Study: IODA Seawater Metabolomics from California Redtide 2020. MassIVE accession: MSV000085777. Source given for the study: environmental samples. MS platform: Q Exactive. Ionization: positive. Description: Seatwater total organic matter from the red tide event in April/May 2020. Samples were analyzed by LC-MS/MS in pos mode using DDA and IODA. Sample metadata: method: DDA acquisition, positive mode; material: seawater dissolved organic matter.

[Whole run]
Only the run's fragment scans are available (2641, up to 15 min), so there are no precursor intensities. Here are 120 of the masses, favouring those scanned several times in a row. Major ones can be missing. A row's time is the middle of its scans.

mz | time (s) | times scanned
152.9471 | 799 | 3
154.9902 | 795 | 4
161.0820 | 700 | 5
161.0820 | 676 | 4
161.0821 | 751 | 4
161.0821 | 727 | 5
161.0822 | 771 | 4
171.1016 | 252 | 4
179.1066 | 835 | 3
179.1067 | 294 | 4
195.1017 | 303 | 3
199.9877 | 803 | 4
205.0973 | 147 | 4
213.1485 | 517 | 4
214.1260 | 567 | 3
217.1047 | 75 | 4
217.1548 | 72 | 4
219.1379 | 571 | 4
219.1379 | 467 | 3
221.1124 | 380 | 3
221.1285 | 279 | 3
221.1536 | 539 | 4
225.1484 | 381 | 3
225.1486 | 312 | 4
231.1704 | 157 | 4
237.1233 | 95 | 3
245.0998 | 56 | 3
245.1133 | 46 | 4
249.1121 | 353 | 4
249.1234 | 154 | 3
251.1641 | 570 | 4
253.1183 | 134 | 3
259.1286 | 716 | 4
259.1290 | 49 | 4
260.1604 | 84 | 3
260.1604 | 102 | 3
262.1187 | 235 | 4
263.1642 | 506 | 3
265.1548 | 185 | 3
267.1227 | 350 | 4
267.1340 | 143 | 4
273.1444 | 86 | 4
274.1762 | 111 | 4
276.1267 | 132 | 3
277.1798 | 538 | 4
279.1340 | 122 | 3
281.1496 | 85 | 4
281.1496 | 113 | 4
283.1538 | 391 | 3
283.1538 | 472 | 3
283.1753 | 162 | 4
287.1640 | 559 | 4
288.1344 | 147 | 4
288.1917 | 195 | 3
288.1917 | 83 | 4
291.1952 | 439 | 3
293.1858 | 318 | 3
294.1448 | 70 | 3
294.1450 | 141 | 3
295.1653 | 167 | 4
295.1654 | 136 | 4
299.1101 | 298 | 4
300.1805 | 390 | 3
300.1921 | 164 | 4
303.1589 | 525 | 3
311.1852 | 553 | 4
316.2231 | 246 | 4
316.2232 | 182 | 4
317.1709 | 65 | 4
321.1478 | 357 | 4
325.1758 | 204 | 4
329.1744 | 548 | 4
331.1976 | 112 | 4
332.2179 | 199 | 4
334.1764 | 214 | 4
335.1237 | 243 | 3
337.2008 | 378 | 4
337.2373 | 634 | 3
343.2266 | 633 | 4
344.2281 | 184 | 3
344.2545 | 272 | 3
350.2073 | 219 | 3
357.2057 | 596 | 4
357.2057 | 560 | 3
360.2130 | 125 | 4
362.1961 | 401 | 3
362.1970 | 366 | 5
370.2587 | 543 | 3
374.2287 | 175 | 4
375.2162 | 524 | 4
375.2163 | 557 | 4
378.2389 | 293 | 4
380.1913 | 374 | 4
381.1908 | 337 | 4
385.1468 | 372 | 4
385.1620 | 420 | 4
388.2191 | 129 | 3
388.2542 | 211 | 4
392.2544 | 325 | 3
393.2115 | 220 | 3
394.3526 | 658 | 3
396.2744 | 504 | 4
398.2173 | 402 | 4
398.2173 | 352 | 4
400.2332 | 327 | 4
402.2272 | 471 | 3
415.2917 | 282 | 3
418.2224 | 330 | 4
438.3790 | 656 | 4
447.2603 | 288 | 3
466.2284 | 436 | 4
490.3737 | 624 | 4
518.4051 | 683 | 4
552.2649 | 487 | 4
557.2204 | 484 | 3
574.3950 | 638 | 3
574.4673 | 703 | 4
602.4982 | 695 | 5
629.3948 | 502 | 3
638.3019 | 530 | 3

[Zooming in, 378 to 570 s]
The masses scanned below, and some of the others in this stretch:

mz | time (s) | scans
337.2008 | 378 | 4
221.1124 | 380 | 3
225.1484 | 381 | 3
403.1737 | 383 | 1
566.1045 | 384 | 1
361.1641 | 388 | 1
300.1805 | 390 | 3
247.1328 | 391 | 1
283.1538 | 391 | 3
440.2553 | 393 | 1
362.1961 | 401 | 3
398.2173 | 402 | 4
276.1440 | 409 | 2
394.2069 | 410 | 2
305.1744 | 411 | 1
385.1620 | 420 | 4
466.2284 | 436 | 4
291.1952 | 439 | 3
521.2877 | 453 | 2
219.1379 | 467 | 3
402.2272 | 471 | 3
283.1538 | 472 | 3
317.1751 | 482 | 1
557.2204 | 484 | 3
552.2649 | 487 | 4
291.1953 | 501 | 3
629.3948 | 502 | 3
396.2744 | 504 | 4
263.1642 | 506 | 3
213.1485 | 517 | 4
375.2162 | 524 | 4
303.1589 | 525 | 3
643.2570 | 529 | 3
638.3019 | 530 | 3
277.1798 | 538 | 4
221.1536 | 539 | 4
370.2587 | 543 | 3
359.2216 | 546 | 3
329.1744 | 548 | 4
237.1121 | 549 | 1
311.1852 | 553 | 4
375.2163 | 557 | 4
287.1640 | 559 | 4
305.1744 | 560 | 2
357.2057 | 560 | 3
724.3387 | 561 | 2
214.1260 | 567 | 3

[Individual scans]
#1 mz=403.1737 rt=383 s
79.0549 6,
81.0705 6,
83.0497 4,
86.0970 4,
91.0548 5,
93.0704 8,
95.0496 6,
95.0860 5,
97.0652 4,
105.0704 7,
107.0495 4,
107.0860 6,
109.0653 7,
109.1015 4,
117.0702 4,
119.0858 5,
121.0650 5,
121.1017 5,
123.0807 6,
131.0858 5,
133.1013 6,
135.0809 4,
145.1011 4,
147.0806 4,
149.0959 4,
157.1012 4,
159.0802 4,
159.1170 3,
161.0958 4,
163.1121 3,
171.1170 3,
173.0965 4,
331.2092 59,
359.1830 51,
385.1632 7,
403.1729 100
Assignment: Likely formula C20H28O7 ([M+Na]+, ion C20H28NaO7+).
Peaks: 403.1729 = C20H28NaO7+ (precursor); 385.1632 = C20H26NaO6+ (loss of H2O); 359.1830 = C19H28NaO5+ (loss of CO2); 173.0965 = C12H13O+; 171.1170 = C13H15+; 163.1121 = C11H15O+; 161.0958 = C11H13O+; 159.1170 = C12H15+; 159.0802 = C11H11O+; 157.1012 = C12H13+; 149.0959 = C10H13O+; 147.0806 = C10H11O+; 135.0809 = C9H11O+; 123.0807 = C8H11O+; 121.0650 = C8H9O+; 119.0858 = C9H11+; 117.0702 = C9H9+; 109.1015 = C8H13+; 109.0653 = C7H9O+; 107.0860 = C8H11+; 107.0495 = C7H7O+; 105.0704 = C8H9+; 97.0652 = C6H9O+; 95.0860 = C7H11+; 95.0496 = C6H7O+; 93.0704 = C7H9+; 91.0548 = C7H7+; 83.0497 = C5H7O+; 81.0705 = C6H9+; 79.0549 = C6H7+

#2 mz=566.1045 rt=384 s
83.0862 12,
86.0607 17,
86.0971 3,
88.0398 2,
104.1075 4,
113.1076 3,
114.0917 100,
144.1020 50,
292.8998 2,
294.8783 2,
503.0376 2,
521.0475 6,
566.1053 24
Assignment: By mass alone: 144.1020 C7H14NO2+, 114.0917 C6H12NO+, 86.0607 C4H8NO+, 83.0862 C6H11+.

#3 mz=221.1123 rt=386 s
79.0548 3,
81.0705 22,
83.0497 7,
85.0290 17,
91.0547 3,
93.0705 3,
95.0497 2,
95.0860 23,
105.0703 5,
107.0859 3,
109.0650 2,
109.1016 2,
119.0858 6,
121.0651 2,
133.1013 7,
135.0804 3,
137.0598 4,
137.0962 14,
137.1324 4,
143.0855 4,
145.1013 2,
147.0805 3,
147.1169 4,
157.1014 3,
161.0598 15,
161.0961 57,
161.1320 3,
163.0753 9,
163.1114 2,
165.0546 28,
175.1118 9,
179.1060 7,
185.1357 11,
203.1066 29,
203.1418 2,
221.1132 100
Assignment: Mass differences fit HCl to 185.1357. By mass alone: 157.1014 C12H13+, 147.1169 C11H15+, 143.0855 C11H11+, 119.0858 C9H11+, 107.0859 C8H11+, 105.0703 C8H9+, 95.0860 C7H11+, 93.0705 C7H9+, 91.0547 C7H7+, 85.0290 C4H5O2+, 83.0497 C5H7O+, 81.0705 C6H9+, 79.0548 C6H7+.

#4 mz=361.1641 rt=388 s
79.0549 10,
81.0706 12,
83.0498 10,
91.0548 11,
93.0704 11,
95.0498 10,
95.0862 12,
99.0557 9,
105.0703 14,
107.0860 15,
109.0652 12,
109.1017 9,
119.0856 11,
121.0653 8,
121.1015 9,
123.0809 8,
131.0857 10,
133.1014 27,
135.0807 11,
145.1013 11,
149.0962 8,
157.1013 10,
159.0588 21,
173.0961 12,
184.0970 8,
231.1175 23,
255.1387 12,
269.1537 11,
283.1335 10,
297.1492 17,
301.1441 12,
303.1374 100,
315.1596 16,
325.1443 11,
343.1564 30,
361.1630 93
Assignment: Likely formula C20H24O6 ([M+H]+, ion C20H25O6+).
Peaks: 361.1630 = C20H25O6+ (precursor); 325.1443 = C20H21O4+ (loss of 2 H2O); 315.1596 = C19H23O4+ (loss of CH2O2); 301.1441 = C18H21O4+ (loss of C2H4O2); 297.1492 = C19H21O3+ (loss of CH2O2 + H2O); 283.1335 = C18H19O3+ (loss of C2H6O3); 269.1537 = C18H21O2+ (loss of C2H4O4); 255.1387 = C17H19O2+; 231.1175 = C18H15+; 173.0961 = C12H13O+; 157.1013 = C12H13+; 149.0962 = C10H13O+; 135.0807 = C9H11O+; 123.0809 = C8H11O+; 121.0653 = C8H9O+; 119.0856 = C9H11+; 109.1017 = C8H13+; 109.0652 = C7H9O+; 107.0860 = C8H11+; 105.0703 = C8H9+; 95.0862 = C7H11+; 95.0498 = C6H7O+; 93.0704 = C7H9+; 91.0548 = C7H7+; 83.0498 = C5H7O+; 81.0706 = C6H9+; 79.0549 = C6H7+
Chance of each structure for C20H24O6 [M+H]+: 0.24 Triptolide, CC(C)C12OC1C1OC13C1(C)CCC4=C(COC4=O)C1CC1OC13C2O; 0.76 not listed

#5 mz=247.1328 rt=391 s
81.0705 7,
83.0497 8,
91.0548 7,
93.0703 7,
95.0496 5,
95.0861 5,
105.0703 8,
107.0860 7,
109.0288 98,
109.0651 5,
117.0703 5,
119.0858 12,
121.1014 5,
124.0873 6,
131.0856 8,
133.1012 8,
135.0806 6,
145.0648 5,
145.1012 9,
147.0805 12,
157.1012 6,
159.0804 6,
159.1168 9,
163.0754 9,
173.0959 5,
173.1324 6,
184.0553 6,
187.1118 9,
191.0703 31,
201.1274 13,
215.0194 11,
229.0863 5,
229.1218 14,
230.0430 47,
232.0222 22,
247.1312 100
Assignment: Mass differences fit H2O to 229.1218, CH2O2 to 201.1274, C4H8 to 191.0703. By mass alone: 173.1324 C13H17+, 159.1168 C12H15+, 157.1012 C12H13+, 135.0806 C9H11O+, 124.0873 C6H10N3+, 119.0858 C9H11+, 109.0288 C6H5O2+, 107.0860 C8H11+, 105.0703 C8H9+, 95.0861 C7H11+, 93.0703 C7H9+, 91.0548 C7H7+, 83.0497 C5H7O+, 81.0705 C6H9+.

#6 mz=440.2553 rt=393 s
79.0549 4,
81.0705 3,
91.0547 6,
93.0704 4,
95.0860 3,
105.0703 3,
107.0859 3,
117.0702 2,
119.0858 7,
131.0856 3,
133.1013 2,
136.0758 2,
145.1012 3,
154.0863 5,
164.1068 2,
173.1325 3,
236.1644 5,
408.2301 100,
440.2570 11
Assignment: Mass differences fit CH4O to 408.2301. Formula candidates: C23H39NO5P+, score 0.51. If right, neutral C23H38NO5P, [M+H]+. If C23H39NO5P+: assigned product ions: 408.2301 C22H35NO4P+, 236.1644 C14H22NO2+, 154.0863 C8H12NO2+, 119.0858 C9H11+, 91.0547 C7H7+.

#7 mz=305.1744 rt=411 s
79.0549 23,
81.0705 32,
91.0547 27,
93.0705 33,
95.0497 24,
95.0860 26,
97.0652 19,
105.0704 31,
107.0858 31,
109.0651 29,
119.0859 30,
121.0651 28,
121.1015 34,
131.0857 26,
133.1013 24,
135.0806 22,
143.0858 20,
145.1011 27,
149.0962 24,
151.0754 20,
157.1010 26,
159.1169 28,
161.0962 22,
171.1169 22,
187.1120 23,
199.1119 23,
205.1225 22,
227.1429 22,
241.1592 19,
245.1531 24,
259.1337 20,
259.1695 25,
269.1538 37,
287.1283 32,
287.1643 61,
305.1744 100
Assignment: The ion is C18H25O4+.
Peaks: 305.1744 = C18H25O4+ (precursor); 287.1643 = C18H23O3+ (loss of H2O); 269.1538 = C18H21O2+ (loss of 2 H2O); 259.1695 = C17H23O2+ (loss of CH2O2); 259.1337 = C16H19O3+ (loss of C2H6O); 245.1531 = C16H21O2+ (loss of C2H4O2); 241.1592 = C17H21O+ (loss of CH2O2 + H2O); 227.1429 = C16H19O+ (loss of C2H6O3); 205.1225 = C13H17O2+; 199.1119 = C14H15O+; 187.1120 = C13H15O+; 171.1169 = C13H15+; 161.0962 = C11H13O+; 159.1169 = C12H15+; 157.1010 = C12H13+; 151.0754 = C9H11O2+; 149.0962 = C10H13O+; 143.0858 = C11H11+; 135.0806 = C9H11O+; 121.0651 = C8H9O+; 119.0859 = C9H11+; 109.0651 = C7H9O+; 107.0858 = C8H11+; 105.0704 = C8H9+; 97.0652 = C6H9O+; 95.0860 = C7H11+; 95.0497 = C6H7O+; 93.0705 = C7H9+; 91.0547 = C7H7+; 81.0705 = C6H9+; 79.0549 = C6H7+

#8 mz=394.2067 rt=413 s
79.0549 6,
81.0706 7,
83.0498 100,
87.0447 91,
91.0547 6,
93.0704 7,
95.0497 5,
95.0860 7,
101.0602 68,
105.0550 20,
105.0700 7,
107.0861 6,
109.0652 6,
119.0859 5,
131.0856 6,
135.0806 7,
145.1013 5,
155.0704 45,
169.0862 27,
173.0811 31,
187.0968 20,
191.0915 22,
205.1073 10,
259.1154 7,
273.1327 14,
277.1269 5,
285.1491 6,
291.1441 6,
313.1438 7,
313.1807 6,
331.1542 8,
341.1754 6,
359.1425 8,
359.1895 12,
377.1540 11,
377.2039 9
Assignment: Likely formula C17H28O9 ([M+NH4]+, ion C17H32NO9+). Class: Carboxylic acids and derivatives.
Peaks: 291.1441 = C13H23O7+; 273.1327 = C13H21O6+; 205.1073 = C9H17O5+; 191.0915 = C8H15O5+; 187.0968 = C9H15O4+; 173.0811 = C8H13O4+; 169.0862 = C9H13O3+; 155.0704 = C8H11O3+; 135.0806 = C9H11O+; 119.0859 = C9H11+; 109.0652 = C7H9O+; 107.0861 = C8H11+; 105.0700 = C8H9+; 105.0550 = C4H9O3+; 101.0602 = C5H9O2+; 95.0860 = C7H11+; 95.0497 = C6H7O+; 93.0704 = C7H9+; 91.0547 = C7H7+; 87.0447 = C4H7O2+; 83.0498 = C5H7O+; 81.0706 = C6H9+; 79.0549 = C6H7+
Chance of each structure for C17H28O9 [M+NH4]+: 0.09 CCC(O)CC(=O)OC(C)CC(=O)OC(C)CC(=O)OC(C)CC(=O)O (in silico); 0.03 COC(=O)CC(C)OC(=O)CC(C)OC(=O)CC(C)OC(=O)CC(C)O (in silico); 0.88 not listed

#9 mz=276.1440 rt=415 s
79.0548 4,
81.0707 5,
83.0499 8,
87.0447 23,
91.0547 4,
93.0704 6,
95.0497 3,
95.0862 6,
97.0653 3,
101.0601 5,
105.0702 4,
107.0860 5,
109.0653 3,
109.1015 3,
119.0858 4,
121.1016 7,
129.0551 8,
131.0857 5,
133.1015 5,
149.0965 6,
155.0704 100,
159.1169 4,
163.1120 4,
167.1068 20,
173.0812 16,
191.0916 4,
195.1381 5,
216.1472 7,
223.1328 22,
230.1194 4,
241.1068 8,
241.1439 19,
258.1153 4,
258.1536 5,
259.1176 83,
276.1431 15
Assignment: The ion is C12H22NO6+.
Peaks: 276.1431 = C12H22NO6+ (precursor); 259.1176 = C12H19O6+ (loss of NH3); 241.1068 = C12H17O5+ (loss of H2O + NH3); 191.0916 = C8H15O5+ (loss of C4H7NO); 173.0812 = C8H13O4+; 167.1068 = C10H15O2+; 155.0704 = C8H11O3+; 149.0965 = C10H13O+; 129.0551 = C6H9O3+; 107.0860 = C8H11+; 105.0702 = C8H9+; 101.0601 = C5H9O2+; 95.0862 = C7H11+; 93.0704 = C7H9+; 87.0447 = C4H7O2+; 83.0499 = C5H7O+; 81.0707 = C6H9+

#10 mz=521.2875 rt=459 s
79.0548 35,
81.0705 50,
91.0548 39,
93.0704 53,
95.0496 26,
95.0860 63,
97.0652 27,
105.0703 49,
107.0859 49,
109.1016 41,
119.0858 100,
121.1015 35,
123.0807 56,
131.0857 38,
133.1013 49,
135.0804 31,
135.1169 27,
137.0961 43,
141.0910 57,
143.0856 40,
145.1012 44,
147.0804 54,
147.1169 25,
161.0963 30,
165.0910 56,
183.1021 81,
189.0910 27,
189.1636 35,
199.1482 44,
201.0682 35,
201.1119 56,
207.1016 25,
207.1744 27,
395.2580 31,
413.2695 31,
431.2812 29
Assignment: Formula candidates: C25H46O9P+, score 0.70; C30H42NaO6+, score 0.09. If right, neutral C25H45O9P, [M+H]+. If C25H46O9P+: fragment formulas: 207.1744 C14H23O+, 207.1016 C12H15O3+, 201.1119 C10H17O4+, 201.0682 C9H14O3P+, 199.1482 C15H19+, 189.1636 C14H21+, 189.0910 C12H13O2+, 183.1021 C10H15O3+, 165.0910 C10H13O2+, 161.0963 C11H13O+, 147.1169 C11H15+, 147.0804 C10H11O+, 143.0856 C11H11+, 141.0910 C8H13O2+, 137.0961 C9H13O+, 135.1169 C10H15+, 135.0804 C9H11O+, 123.0807 C8H11O+, 119.0858 C9H11+, 109.1016 C8H13+, 107.0859 C8H11+, 105.0703 C8H9+, 97.0652 C6H9O+, 95.0860 C7H11+, 95.0496 C6H7O+, 93.0704 C7H9+, 91.0548 C7H7+, 81.0705 C6H9+, 79.0548 C6H7+.

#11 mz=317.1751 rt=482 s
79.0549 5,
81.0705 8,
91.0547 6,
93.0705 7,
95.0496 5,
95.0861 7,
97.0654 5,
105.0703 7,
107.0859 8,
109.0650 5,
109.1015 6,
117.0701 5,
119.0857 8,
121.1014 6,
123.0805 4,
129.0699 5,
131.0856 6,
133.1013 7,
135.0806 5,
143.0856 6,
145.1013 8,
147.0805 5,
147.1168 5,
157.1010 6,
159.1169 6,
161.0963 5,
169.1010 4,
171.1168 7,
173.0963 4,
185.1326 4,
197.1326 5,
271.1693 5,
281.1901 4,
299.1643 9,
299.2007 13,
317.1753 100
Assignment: The ion is C19H25O4+.
Peaks: 317.1753 = C19H25O4+ (precursor); 299.1643 = C19H23O3+ (loss of H2O); 271.1693 = C18H23O2+ (loss of CH2O2); 197.1326 = C15H17+; 185.1326 = C14H17+; 173.0963 = C12H13O+; 171.1168 = C13H15+; 169.1010 = C13H13+; 161.0963 = C11H13O+; 159.1169 = C12H15+; 157.1010 = C12H13+; 147.1168 = C11H15+; 147.0805 = C10H11O+; 143.0856 = C11H11+; 135.0806 = C9H11O+; 129.0699 = C10H9+; 123.0805 = C8H11O+; 119.0857 = C9H11+; 117.0701 = C9H9+; 109.1015 = C8H13+; 109.0650 = C7H9O+; 107.0859 = C8H11+; 105.0703 = C8H9+; 97.0654 = C6H9O+; 95.0861 = C7H11+; 95.0496 = C6H7O+; 93.0705 = C7H9+; 91.0547 = C7H7+; 81.0705 = C6H9+; 79.0549 = C6H7+

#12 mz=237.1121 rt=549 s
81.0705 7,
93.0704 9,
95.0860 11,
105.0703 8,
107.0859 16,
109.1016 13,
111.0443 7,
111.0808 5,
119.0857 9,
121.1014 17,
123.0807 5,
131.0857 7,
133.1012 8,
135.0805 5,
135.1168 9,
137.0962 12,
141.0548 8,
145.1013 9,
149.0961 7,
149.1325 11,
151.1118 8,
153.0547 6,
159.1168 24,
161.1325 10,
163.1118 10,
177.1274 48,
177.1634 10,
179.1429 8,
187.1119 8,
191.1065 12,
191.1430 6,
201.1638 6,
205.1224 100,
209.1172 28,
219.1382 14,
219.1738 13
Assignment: The ion is C13H17O4+.
Peaks: 209.1172 = C12H17O3+ (loss of CO); 191.1065 = C12H15O2+ (loss of CH2O2); 163.1118 = C11H15O+ (loss of C2H2O3); 159.1168 = C12H15+ (loss of CH2O4); 153.0547 = C8H9O3+ (loss of C5H8O); 151.1118 = C10H15O+ (loss of C3H2O3); 149.1325 = C11H17+ (loss of C2O4); 149.0961 = C10H13O+ (loss of C3H4O3); 141.0548 = C7H9O3+ (loss of C6H8O); 137.0962 = C9H13O+; 135.1168 = C10H15+; 135.0805 = C9H11O+; 123.0807 = C8H11O+; 119.0857 = C9H11+; 111.0808 = C7H11O+; 111.0443 = C6H7O2+; 109.1016 = C8H13+; 107.0859 = C8H11+; 105.0703 = C8H9+; 95.0860 = C7H11+; 93.0704 = C7H9+; 81.0705 = C6H9+

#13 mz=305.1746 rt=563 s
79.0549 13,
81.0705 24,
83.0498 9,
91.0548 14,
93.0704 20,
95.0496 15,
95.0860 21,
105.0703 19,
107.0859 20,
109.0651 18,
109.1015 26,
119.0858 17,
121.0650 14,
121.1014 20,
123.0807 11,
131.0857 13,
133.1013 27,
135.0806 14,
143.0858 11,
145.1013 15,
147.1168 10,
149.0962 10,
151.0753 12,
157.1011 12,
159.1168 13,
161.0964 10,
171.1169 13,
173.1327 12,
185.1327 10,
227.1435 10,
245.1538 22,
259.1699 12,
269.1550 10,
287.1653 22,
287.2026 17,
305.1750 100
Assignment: The ion is C18H25O4+.
Peaks: 305.1750 = C18H25O4+ (precursor); 287.1653 = C18H23O3+ (loss of H2O); 259.1699 = C17H23O2+ (loss of CH2O2); 245.1538 = C16H21O2+ (loss of C2H4O2); 227.1435 = C16H19O+ (loss of C2H6O3); 185.1327 = C14H17+; 173.1327 = C13H17+; 171.1169 = C13H15+; 161.0964 = C11H13O+; 159.1168 = C12H15+; 157.1011 = C12H13+; 151.0753 = C9H11O2+; 149.0962 = C10H13O+; 147.1168 = C11H15+; 143.0858 = C11H11+; 135.0806 = C9H11O+; 123.0807 = C8H11O+; 121.0650 = C8H9O+; 119.0858 = C9H11+; 109.1015 = C8H13+; 109.0651 = C7H9O+; 107.0859 = C8H11+; 105.0703 = C8H9+; 95.0860 = C7H11+; 95.0496 = C6H7O+; 93.0704 = C7H9+; 91.0548 = C7H7+; 83.0498 = C5H7O+; 81.0705 = C6H9+; 79.0549 = C6H7+

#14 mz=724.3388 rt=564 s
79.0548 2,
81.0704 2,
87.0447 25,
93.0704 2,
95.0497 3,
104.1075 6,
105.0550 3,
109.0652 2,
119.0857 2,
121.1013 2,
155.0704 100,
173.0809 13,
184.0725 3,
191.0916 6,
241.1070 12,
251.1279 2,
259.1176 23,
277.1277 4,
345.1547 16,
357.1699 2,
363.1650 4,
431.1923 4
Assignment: The ion is C32H54NO17+. Class: Carboxylic acids and derivatives.
Peaks: 431.1923 = C20H31O10+; 345.1547 = C16H25O8+; 277.1277 = C12H21O7+; 259.1176 = C12H19O6+; 241.1070 = C12H17O5+; 191.0916 = C8H15O5+; 173.0809 = C8H13O4+; 155.0704 = C8H11O3+; 87.0447 = C4H7O2+

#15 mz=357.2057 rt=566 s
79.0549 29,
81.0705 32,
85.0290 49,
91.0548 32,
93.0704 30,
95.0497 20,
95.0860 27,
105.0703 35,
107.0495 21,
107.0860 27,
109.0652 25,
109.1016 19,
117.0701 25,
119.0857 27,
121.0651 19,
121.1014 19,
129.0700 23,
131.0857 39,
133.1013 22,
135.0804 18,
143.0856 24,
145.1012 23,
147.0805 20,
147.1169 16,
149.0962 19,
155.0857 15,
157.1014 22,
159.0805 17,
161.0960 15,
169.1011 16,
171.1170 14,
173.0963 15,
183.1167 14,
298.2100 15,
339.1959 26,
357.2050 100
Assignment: The ion is C22H29O4+.
Peaks: 357.2050 = C22H29O4+ (precursor); 339.1959 = C22H27O3+ (loss of H2O); 183.1167 = C14H15+; 173.0963 = C12H13O+; 171.1170 = C13H15+; 169.1011 = C13H13+; 161.0960 = C11H13O+; 159.0805 = C11H11O+; 157.1014 = C12H13+; 155.0857 = C12H11+; 149.0962 = C10H13O+; 147.1169 = C11H15+; 147.0805 = C10H11O+; 143.0856 = C11H11+; 135.0804 = C9H11O+; 129.0700 = C10H9+; 121.0651 = C8H9O+; 119.0857 = C9H11+; 117.0701 = C9H9+; 109.1016 = C8H13+; 109.0652 = C7H9O+; 107.0860 = C8H11+; 107.0495 = C7H7O+; 105.0703 = C8H9+; 95.0860 = C7H11+; 95.0497 = C6H7O+; 93.0704 = C7H9+; 91.0548 = C7H7+; 85.0290 = C4H5O2+; 81.0705 = C6H9+; 79.0549 = C6H7+

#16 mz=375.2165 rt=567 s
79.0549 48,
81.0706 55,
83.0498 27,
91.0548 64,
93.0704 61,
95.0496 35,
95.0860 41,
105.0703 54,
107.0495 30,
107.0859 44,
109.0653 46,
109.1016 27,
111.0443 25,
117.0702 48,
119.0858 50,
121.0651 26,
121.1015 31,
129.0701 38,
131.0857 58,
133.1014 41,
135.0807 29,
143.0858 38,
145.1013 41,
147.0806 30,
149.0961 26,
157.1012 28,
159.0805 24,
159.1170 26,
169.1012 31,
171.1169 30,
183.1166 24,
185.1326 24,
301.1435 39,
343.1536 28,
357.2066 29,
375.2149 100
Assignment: The ion is C22H31O5+.
Peaks: 375.2149 = C22H31O5+ (precursor); 357.2066 = C22H29O4+ (loss of H2O); 301.1435 = C18H21O4+ (loss of C4H10O); 185.1326 = C14H17+; 183.1166 = C14H15+; 171.1169 = C13H15+; 169.1012 = C13H13+; 159.1170 = C12H15+; 159.0805 = C11H11O+; 157.1012 = C12H13+; 149.0961 = C10H13O+; 147.0806 = C10H11O+; 143.0858 = C11H11+; 135.0807 = C9H11O+; 129.0701 = C10H9+; 121.0651 = C8H9O+; 119.0858 = C9H11+; 117.0702 = C9H9+; 111.0443 = C6H7O2+; 109.1016 = C8H13+; 109.0653 = C7H9O+; 107.0859 = C8H11+; 107.0495 = C7H7O+; 105.0703 = C8H9+; 95.0860 = C7H11+; 95.0496 = C6H7O+; 93.0704 = C7H9+; 91.0548 = C7H7+; 83.0498 = C5H7O+; 81.0706 = C6H9+; 79.0549 = C6H7+

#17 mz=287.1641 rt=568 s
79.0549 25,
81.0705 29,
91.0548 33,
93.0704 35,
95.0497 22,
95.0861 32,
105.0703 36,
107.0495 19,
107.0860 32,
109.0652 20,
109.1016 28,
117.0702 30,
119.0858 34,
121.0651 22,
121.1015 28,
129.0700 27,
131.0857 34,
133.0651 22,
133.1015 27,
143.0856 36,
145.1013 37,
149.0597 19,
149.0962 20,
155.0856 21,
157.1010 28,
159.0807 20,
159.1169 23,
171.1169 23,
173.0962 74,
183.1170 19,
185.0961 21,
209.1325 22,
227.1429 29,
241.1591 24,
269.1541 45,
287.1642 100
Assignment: The ion is C18H23O3+.
Peaks: 287.1642 = C18H23O3+ (precursor); 269.1541 = C18H21O2+ (loss of H2O); 241.1591 = C17H21O+ (loss of CH2O2); 227.1429 = C16H19O+ (loss of C2H4O2); 209.1325 = C16H17+ (loss of C2H6O3); 185.0961 = C13H13O+; 183.1170 = C14H15+; 173.0962 = C12H13O+; 171.1169 = C13H15+; 159.1169 = C12H15+; 159.0807 = C11H11O+; 157.1010 = C12H13+; 155.0856 = C12H11+; 149.0962 = C10H13O+; 149.0597 = C9H9O2+; 143.0856 = C11H11+; 133.0651 = C9H9O+; 129.0700 = C10H9+; 121.0651 = C8H9O+; 119.0858 = C9H11+; 117.0702 = C9H9+; 109.1016 = C8H13+; 109.0652 = C7H9O+; 107.0860 = C8H11+; 107.0495 = C7H7O+; 105.0703 = C8H9+; 95.0861 = C7H11+; 95.0497 = C6H7O+; 93.0704 = C7H9+; 91.0548 = C7H7+; 81.0705 = C6H9+; 79.0549 = C6H7+

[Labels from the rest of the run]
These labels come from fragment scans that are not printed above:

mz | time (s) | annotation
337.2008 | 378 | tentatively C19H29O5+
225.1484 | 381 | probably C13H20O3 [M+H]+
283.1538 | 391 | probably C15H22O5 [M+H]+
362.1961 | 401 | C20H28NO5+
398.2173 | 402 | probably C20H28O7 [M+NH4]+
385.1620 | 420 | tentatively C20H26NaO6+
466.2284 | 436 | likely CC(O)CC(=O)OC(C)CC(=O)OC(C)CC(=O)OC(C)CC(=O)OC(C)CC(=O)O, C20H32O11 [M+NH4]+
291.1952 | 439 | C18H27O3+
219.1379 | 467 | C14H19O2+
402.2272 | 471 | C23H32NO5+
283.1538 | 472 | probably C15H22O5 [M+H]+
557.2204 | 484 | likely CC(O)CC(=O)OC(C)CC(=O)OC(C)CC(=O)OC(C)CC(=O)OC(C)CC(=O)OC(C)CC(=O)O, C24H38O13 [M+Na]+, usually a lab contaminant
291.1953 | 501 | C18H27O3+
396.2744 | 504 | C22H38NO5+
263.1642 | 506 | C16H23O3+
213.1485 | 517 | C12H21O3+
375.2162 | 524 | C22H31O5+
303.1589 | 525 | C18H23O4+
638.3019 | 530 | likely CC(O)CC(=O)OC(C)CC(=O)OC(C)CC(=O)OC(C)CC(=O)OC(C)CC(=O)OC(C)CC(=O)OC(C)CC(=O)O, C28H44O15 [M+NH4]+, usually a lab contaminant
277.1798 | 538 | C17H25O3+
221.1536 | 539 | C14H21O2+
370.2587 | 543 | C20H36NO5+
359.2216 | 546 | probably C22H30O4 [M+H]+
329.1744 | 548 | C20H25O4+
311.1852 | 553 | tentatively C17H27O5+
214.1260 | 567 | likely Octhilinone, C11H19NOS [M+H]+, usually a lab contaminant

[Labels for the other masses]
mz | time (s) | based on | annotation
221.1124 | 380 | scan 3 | unlabelled
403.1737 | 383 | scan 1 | probably C20H28O7 [M+Na]+
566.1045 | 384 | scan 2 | unlabelled
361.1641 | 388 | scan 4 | probably C20H24O6 [M+H]+
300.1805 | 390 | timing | probably [M+NH4]+ of the molecule that gives 283.1538 (C15H22O5)
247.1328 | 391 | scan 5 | unlabelled
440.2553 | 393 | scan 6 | unlabelled
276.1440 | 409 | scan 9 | C12H22NO6+
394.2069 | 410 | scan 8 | probably C17H28O9 [M+NH4]+
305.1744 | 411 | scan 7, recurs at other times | C18H25O4+ (perhaps background, or a peak's tail)
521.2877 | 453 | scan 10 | unlabelled
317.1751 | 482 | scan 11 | C19H25O4+
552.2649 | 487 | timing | probably [M+NH4]+ of the molecule that gives 557.2204 (C24H38O13), usually a lab contaminant
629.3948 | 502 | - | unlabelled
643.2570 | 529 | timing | probably [M+Na]+ of the molecule that gives 638.3019 (C28H44O15), usually a lab contaminant
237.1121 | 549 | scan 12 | C13H17O4+
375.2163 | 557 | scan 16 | C22H31O5+
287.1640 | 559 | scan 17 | C18H23O3+
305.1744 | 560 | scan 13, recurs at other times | C18H25O4+ (perhaps background, or a peak's tail)
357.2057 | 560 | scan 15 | C22H29O4+
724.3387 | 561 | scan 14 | C32H54NO17+

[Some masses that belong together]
- At 391 s, 2 masses probably come from one molecule, C15H22O5: 283.1538 [M+H]+ and 300.1805 [M+NH4]+.
- At 484 s, 2 masses probably come from one molecule, likely CC(O)CC(=O)OC(C)CC(=O)OC(C)CC(=O)OC(C)CC(=O)OC(C)CC(=O)OC(C)CC(=O)O (C24H38O13), usually a lab contaminant: 557.2204 [M+Na]+ and 552.2649 [M+NH4]+.
- At 530 s, 2 masses probably come from one molecule, likely CC(O)CC(=O)OC(C)CC(=O)OC(C)CC(=O)OC(C)CC(=O)OC(C)CC(=O)OC(C)CC(=O)OC(C)CC(=O)O (C28H44O15), usually a lab contaminant: 638.3019 [M+NH4]+ and 643.2570 [M+Na]+.